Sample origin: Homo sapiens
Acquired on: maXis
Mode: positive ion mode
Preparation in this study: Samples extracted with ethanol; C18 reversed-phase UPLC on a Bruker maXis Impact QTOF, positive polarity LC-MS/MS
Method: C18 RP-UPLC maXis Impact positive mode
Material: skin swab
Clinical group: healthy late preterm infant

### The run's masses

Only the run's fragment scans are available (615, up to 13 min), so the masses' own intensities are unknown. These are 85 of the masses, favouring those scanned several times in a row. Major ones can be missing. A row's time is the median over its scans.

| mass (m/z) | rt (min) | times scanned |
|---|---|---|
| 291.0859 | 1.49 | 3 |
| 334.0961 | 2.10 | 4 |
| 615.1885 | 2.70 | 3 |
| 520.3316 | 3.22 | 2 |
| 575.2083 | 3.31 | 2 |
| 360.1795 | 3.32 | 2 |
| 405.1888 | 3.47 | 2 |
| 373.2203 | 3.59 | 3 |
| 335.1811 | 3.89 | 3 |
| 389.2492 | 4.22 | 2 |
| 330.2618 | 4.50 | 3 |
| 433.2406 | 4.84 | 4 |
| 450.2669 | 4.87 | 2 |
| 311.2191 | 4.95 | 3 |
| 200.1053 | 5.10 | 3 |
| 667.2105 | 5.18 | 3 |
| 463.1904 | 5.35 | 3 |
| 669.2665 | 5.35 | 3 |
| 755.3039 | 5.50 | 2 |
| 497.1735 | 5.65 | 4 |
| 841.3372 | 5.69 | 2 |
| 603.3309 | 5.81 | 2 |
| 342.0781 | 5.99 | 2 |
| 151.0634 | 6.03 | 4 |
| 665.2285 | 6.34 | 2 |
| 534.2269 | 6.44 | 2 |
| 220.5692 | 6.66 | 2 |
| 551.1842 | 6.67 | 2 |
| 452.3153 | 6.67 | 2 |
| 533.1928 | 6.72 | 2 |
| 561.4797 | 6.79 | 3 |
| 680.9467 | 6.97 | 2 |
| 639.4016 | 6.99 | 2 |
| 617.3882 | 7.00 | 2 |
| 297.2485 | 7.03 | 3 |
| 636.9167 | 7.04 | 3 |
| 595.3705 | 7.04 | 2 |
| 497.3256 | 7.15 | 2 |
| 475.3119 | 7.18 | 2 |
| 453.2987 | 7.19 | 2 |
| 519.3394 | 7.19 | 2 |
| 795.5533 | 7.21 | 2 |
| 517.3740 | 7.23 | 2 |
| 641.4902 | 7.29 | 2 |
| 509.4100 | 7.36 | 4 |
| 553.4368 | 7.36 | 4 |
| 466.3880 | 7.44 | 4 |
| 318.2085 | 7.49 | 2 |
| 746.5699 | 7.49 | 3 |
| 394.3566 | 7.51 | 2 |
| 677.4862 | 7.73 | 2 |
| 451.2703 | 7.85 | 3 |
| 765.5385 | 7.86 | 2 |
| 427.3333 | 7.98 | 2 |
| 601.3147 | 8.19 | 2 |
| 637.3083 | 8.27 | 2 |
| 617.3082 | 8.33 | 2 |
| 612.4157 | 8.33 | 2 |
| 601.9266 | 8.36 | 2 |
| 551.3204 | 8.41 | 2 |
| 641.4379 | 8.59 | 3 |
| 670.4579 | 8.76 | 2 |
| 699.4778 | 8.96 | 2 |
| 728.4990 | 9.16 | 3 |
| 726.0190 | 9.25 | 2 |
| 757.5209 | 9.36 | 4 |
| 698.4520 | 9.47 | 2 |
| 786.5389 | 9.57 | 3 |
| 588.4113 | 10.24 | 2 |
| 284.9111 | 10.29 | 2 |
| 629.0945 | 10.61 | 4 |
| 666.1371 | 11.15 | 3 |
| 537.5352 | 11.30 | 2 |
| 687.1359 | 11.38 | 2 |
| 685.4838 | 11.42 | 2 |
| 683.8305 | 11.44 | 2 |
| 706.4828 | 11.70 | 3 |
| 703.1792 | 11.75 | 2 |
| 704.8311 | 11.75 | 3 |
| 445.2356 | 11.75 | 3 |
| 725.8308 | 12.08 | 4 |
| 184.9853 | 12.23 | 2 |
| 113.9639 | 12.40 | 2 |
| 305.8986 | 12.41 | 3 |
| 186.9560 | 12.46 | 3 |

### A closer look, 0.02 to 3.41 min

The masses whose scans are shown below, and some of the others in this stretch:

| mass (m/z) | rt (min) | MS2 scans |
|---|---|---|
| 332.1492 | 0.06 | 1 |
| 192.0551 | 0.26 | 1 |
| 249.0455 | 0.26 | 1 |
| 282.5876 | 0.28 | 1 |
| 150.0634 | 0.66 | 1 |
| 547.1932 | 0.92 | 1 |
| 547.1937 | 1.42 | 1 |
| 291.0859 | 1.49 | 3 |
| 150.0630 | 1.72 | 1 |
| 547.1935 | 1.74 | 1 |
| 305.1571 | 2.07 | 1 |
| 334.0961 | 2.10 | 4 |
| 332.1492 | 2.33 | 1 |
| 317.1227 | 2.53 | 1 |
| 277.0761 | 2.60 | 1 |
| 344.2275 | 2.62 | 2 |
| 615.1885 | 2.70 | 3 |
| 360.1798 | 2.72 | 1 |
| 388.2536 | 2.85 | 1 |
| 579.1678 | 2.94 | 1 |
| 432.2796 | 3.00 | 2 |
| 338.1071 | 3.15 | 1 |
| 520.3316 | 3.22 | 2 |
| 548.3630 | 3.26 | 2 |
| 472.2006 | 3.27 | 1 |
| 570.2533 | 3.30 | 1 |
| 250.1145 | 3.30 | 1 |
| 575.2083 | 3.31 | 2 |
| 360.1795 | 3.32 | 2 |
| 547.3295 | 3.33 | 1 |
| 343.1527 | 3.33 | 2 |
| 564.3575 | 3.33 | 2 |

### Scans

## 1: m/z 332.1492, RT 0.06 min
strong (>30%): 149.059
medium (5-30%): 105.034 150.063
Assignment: [M+NH4]+ of C18H18O5: Diethylene glycol dibenzoate, O=C(OCCOCCOC(=O)c1ccccc1)c1ccccc1. Likely class: Benzene and substituted derivatives.
Assigned peaks:
105.034: C7H5O+ benzoyl
149.059: C9H9O2+ loss of C9H13NO3
Possible structures for C18H18O5 [M+NH4]+ (probability):
Diethylene glycol dibenzoate, O=C(OCCOCCOC(=O)c1ccccc1)c1ccccc1: 0.97
not listed: 0.03

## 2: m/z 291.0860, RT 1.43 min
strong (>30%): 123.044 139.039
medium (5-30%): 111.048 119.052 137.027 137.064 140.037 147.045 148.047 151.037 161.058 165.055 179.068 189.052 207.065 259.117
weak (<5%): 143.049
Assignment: Level 2: epicatechin | C15H14O6 | [M+H]+ | Oc1cc(O)c2c(c1)OC(c1ccc(O)c(O)c1)C(O)C2 Alternative with the same formula: 3`,4,4`,5,7-Pentahydroxyflavan (Oc1cc(O)c2c(c1)OC(c1ccc(O)c(O)c1)CC2O).
Assigned peaks:
123.044: C7H7O2+ loss of C8H8O4
139.039: C7H7O3+ loss of C8H8O3
143.049: C10H7O+ loss of C5H8O5
147.045: C9H7O2+ loss of C6H8O4
161.058: C10H9O2+ loss of C5H6O4
165.055: C9H9O3+ loss of C6H6O3
179.068: C10H11O3+ loss of C5H4O3
189.052: C11H9O3+ loss of C4H6O3
207.065: C11H11O4+ loss of C4H4O2

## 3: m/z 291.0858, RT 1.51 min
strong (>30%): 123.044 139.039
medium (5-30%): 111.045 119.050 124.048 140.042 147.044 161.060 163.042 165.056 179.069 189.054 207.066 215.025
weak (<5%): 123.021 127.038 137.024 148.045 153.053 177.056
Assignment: Level 2: epicatechin | C15H14O6 | [M+H]+ | Oc1cc(O)c2c(c1)OC(c1ccc(O)c(O)c1)C(O)C2 Ambiguous: 3`,4,4`,5,7-Pentahydroxyflavan (Oc1cc(O)c2c(c1)OC(c1ccc(O)c(O)c1)CC2O) fits too.
Assigned peaks:
111.045: C6H7O2+ loss of C9H8O4
119.050: C8H7O+ loss of C7H8O5
123.044: C7H7O2+ loss of C8H8O4
127.038: C6H7O3+ loss of C9H8O3
137.024: C7H5O3+ loss of C8H10O3
139.039: C7H7O3+ loss of C8H8O3
147.044: C9H7O2+ loss of C6H8O4
153.053: C8H9O3+ loss of C7H6O3
161.060: C10H9O2+ loss of C5H6O4
177.056: C10H9O3+ loss of C5H6O3
179.069: C10H11O3+ loss of C5H4O3
189.054: C11H9O3+ loss of C4H6O3
207.066: C11H11O4+ loss of C4H4O2

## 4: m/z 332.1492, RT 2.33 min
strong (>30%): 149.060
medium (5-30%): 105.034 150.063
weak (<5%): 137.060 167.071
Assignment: [M+NH4]+ of C18H18O5: Diethylene glycol dibenzoate, O=C(OCCOCCOC(=O)c1ccccc1)c1ccccc1. Likely class: Benzene and substituted derivatives.
Assigned peaks:
105.034: C7H5O+ benzoyl
137.060: C8H9O2+ loss of C10H13NO3
149.060: C9H9O2+ loss of C9H13NO3
167.071: C9H11O3+ loss of C9H11NO2
Possible structures for C18H18O5 [M+NH4]+ (probability):
Diethylene glycol dibenzoate, O=C(OCCOCCOC(=O)c1ccccc1)c1ccccc1: 0.97
not listed: 0.03

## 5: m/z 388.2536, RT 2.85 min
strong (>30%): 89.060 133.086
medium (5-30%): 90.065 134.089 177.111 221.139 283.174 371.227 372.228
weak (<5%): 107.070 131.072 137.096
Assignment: [M+NH4]+ of C16H34O9, probably Octaethylene glycol, OCCOCCOCCOCCOCCOCCOCCOCCO. Likely class: Organooxygen compounds.
Assigned peaks:
89.060: C4H9O2+
107.070: C4H11O3+
133.086: C6H13O3+
137.096: C9H13O+
177.111: C8H17O4+
283.174: C12H27O7+ loss of C4H11NO2
371.227: C16H35O9+ loss of NH3
Possible structures for C16H34O9 [M+NH4]+ (probability):
Octaethylene glycol, OCCOCCOCCOCCOCCOCCOCCOCCO: 0.89
not listed: 0.11

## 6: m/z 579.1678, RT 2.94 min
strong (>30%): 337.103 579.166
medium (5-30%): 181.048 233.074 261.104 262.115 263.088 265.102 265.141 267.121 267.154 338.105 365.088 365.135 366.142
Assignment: Ion formula probably C29H31N4O5S2+.
Assigned peaks:
233.074: C12H13N2OS+
579.166: precursor
Possible structures for C29H30N4O5S2 [M+H]+ (probability):
CC(C)c1ccccc1-n1c(SCC(=O)Nc2ccc(S(=O)(=O)N3CCOCC3)cc2)nc2ccccc2c1=O: 0.07
CC(C)c1ccc(-n2c(SCC(=O)Nc3ccc(S(=O)(=O)N4CCOCC4)cc3)nc3ccccc3c2=O)cc1: 0.03
not listed: 0.90

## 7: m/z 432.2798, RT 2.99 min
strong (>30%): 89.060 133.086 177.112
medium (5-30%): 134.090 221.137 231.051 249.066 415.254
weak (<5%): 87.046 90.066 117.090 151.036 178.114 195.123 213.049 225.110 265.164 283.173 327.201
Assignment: [M+NH4]+ of C18H38O10, probably Nonaethylene glycol, OCCOCCOCCOCCOCCOCCOCCOCCOCCO. Likely class: Organooxygen compounds.
Assigned peaks:
89.060: C4H9O2+
133.086: C6H13O3+
177.112: C8H17O4+
221.137: C10H21O5+
327.201: C14H31O8+ loss of C4H11NO2
415.254: C18H39O10+ loss of NH3
Possible structures for C18H38O10 [M+NH4]+ (probability):
Nonaethylene glycol, OCCOCCOCCOCCOCCOCCOCCOCCOCCO: 0.86
not listed: 0.14

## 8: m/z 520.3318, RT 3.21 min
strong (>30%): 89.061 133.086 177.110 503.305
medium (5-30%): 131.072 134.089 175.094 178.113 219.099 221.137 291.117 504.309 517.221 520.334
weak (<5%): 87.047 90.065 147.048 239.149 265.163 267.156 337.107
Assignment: [M+NH4]+ of C22H46O12: undecaethylene glycol, OCCOCCOCCOCCOCCOCCOCCOCCOCCOCCOCCO. Likely class: Organooxygen compounds.
Assigned peaks:
89.061: C4H9O2+
133.086: C6H13O3+
175.094: C8H15O4+
177.110: C8H17O4+
219.099: C13H15O3+
221.137: C10H21O5+
267.156: C15H23O4+
503.305: C22H47O12+ loss of NH3
520.334: precursor
Possible structures for C22H46O12 [M+NH4]+ (probability):
undecaethylene glycol, OCCOCCOCCOCCOCCOCCOCCOCCOCCOCCOCCO: 0.94
not listed: 0.06

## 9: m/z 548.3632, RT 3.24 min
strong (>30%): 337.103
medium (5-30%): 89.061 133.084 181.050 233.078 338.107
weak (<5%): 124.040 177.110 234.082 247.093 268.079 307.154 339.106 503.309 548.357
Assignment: The ion is C24H54NO12+. A better scan would help confirm this. Much of the strong signal is not assigned to this ion.

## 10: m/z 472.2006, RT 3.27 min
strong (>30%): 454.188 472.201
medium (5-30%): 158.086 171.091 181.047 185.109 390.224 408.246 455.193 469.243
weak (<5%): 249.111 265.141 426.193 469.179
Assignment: Neutral losses: H2O to 454.188. Ranked ion formulas (unconfirmed): C22H36NO6P2+, score 0.29.

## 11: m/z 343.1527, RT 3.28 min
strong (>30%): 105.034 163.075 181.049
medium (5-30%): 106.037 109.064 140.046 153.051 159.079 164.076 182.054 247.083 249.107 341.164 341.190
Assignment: [M+H]+ of C20H22O5; probably Di(propylene glycol) dibenzoate, CC(COCC(C)OC(=O)c1ccccc1)OC(=O)c1ccccc1 or a near isomer.
Assigned peaks:
105.034: C7H5O+
109.064: C7H9O+
159.079: C11H11O+ loss of C9H12O4
163.075: C10H11O2+ loss of C10H12O3
181.049: C9H9O4+ loss of C11H14O
Possible structures for C20H22O5 [M+H]+ (probability):
Di(propylene glycol) dibenzoate, CC(COCC(C)OC(=O)c1ccccc1)OC(=O)c1ccccc1: 0.31
2-(2-benzoyloxypropoxy)propyl benzoate, CC(COC(=O)c1ccccc1)OCC(C)OC(=O)c1ccccc1: 0.19
3-(3-benzoyloxypropoxy)propyl benzoate, O=C(OCCCOCCCOC(=O)c1ccccc1)c1ccccc1: 0.09
3-(2-benzoyloxypropoxy)propyl benzoate, CC(COCCCOC(=O)c1ccccc1)OC(=O)c1ccccc1: 0.07
not listed: 0.34

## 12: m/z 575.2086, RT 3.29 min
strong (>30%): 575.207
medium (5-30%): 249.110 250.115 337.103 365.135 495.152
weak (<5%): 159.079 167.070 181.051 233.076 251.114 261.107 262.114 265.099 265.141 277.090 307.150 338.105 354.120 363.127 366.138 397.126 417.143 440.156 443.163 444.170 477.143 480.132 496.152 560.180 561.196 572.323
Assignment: [M+Na]+ of C27H36O12; probably Lyoniside, COc1cc(C2c3c(cc(OC)c(O)c3OC)CC(CO)C2COC2OCC(O)C(O)C2O)cc(OC)c1O or a near isomer.
Assigned peaks:
167.070: C9H11O3+
181.051: C9H9O4+
233.076: C11H14NaO4+
261.107: C13H18NaO4+
337.103: C18H18NaO5+
365.135: C20H22NaO5+
397.126: C20H22NaO7+ loss of C7H14O5
443.163: C22H28NaO8+ loss of C5H8O4
477.143: C23H25O11+
495.152: C23H27O12+ loss of C4H9Na
561.196: C26H34NaO12+ loss of CH2
575.207: precursor
Possible structures for C27H36O12 [M+Na]+ (probability):
Lyoniside, COc1cc(C2c3c(cc(OC)c(O)c3OC)CC(CO)C2COC2OCC(O)C(O)C2O)cc(OC)c1O: 0.42
not listed: 0.58

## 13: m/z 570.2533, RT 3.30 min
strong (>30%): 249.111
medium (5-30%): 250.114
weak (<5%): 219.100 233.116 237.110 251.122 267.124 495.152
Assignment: Appears at about the same time as scan 12, and the two masses fit one molecule, C27H36O12, as [M+Na]+ there and [M+NH4]+ here. That would make the ion C27H40NO12+.
Assigned peaks:
249.111: C14H17O4+

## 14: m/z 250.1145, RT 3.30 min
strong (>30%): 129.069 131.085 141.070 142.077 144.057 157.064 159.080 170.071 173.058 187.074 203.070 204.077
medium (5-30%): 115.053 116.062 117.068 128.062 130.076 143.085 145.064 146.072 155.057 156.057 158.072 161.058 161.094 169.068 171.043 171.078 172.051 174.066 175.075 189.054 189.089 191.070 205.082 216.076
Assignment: Ion formula probably C14H17O4+. The selected precursor is its M+1 isotope peak.

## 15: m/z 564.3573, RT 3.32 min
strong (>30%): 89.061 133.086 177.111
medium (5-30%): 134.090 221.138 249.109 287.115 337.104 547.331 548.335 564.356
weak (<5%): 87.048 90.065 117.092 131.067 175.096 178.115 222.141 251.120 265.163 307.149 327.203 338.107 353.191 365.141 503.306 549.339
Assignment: Tentative: dodecaethylene glycol (C24H50O13, [M+NH4]+), OCCOCCOCCOCCOCCOCCOCCOCCOCCOCCOCCOCCO, or a close isomer. (Organic oxygen compounds > Organooxygen compounds).
Assigned peaks:
89.061: C4H9O2+
117.092: C6H13O2+
133.086: C6H13O3+
175.096: C8H15O4+
177.111: C8H17O4+
221.138: C10H21O5+
265.163: C12H25O6+
503.306: C22H47O12+ loss of C2H7NO
547.331: C24H51O13+ loss of NH3
564.356: precursor

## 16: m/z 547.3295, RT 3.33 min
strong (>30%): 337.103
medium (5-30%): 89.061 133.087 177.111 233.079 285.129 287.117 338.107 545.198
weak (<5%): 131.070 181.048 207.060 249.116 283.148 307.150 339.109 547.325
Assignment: Comes out with scan 15, and the two masses fit one molecule, C24H50O13, as [M+NH4]+ there and [M+H]+ here. That would make the ion C24H51O13+.

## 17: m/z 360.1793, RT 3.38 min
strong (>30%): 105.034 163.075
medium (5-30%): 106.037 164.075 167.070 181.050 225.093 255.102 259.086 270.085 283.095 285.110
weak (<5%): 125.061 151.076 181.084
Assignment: [M+NH4]+ of C20H22O5; best candidate, uncertain: Di(propylene glycol) dibenzoate, CC(COCC(C)OC(=O)c1ccccc1)OC(=O)c1ccccc1. Likely class: Benzene and substituted derivatives.
Assigned peaks:
105.034: C7H5O+
125.061: C7H9O2+
151.076: C9H11O2+
163.075: C10H11O2+ loss of C10H15NO3
167.070: C9H11O3+ loss of C11H15NO2
181.050: C9H9O4+ loss of C11H17NO
181.084: C10H13O3+ loss of C10H13NO2
255.102: C16H15O3+ loss of C4H11NO2
283.095: C17H15O4+
285.110: C17H17O4+ loss of C3H9NO
Possible structures for C20H22O5 [M+NH4]+ (probability):
Di(propylene glycol) dibenzoate, CC(COCC(C)OC(=O)c1ccccc1)OC(=O)c1ccccc1: 0.60
2-(2-benzoyloxypropoxy)propyl benzoate, CC(COC(=O)c1ccccc1)OCC(C)OC(=O)c1ccccc1: 0.14
2-(1-benzoyloxypropan-2-yloxy)propyl benzoate, CC(COC(=O)c1ccccc1)OC(C)COC(=O)c1ccccc1: 0.06
3-(3-benzoyloxypropoxy)propyl benzoate, O=C(OCCCOCCCOC(=O)c1ccccc1)c1ccccc1: 0.04
not listed: 0.16

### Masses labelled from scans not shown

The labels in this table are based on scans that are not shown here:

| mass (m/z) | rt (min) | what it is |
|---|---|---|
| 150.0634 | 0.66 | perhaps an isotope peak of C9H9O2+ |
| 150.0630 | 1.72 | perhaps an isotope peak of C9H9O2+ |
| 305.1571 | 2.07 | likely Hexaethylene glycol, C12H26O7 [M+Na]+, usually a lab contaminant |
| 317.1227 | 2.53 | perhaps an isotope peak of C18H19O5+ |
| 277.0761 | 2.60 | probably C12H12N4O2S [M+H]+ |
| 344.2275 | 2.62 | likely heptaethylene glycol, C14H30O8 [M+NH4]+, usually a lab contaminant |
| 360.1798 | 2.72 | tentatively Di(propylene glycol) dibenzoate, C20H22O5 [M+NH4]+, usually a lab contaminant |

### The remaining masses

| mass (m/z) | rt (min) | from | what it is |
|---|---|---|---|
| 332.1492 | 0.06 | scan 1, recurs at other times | Diethylene glycol dibenzoate, C18H18O5 [M+NH4]+, usually a lab contaminant (perhaps background, or a peak's tail) |
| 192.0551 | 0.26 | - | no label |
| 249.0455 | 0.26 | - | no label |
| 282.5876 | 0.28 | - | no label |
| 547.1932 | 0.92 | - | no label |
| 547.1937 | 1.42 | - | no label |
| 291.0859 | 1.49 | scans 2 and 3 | putatively epicatechin or an isomer, C15H14O6 [M+H]+ |
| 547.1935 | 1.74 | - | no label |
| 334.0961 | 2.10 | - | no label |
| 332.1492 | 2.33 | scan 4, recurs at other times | Diethylene glycol dibenzoate, C18H18O5 [M+NH4]+, usually a lab contaminant (perhaps background, or a peak's tail) |
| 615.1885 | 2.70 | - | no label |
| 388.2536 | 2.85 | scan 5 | likely Octaethylene glycol, C16H34O9 [M+NH4]+, usually a lab contaminant |
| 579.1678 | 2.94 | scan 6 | tentatively C29H31N4O5S2+ |
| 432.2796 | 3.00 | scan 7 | likely Nonaethylene glycol, C18H38O10 [M+NH4]+, usually a lab contaminant |
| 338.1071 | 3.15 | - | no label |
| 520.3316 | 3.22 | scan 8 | undecaethylene glycol, C22H46O12 [M+NH4]+, usually a lab contaminant |
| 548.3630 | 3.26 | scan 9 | probably C24H54NO12+ (the spectrum may be mixed) |
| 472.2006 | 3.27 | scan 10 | no label |
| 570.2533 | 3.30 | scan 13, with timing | probably [M+NH4]+ of the molecule that gives 575.2083 (likely Lyoniside or an isomer) |
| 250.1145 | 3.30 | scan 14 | perhaps an isotope peak of C14H17O4+ |
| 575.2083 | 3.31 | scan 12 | likely Lyoniside or an isomer, C27H36O12 [M+Na]+ |
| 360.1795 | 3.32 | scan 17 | tentatively Di(propylene glycol) dibenzoate, C20H22O5 [M+NH4]+, usually a lab contaminant |
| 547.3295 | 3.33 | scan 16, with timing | probably [M+H]+ of the molecule that gives 564.3575 (tentatively dodecaethylene glycol or an isomer), usually a lab contaminant |
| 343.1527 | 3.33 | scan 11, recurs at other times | likely Di(propylene glycol) dibenzoate or an isomer, C20H22O5 [M+H]+, usually a lab contaminant (perhaps background, or a peak's tail) |
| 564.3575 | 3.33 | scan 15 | tentatively dodecaethylene glycol or an isomer, C24H50O13 [M+NH4]+, usually a lab contaminant |

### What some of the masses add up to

- At 3.31 min, 2 masses probably come from one molecule, likely Lyoniside or an isomer (C27H36O12): 575.2083 [M+Na]+ and 570.2533 [M+NH4]+.
- At 3.33 min, 2 masses probably come from one molecule, tentatively dodecaethylene glycol or an isomer (C24H50O13), usually a lab contaminant: 564.3575 [M+NH4]+ and 547.3295 [M+H]+.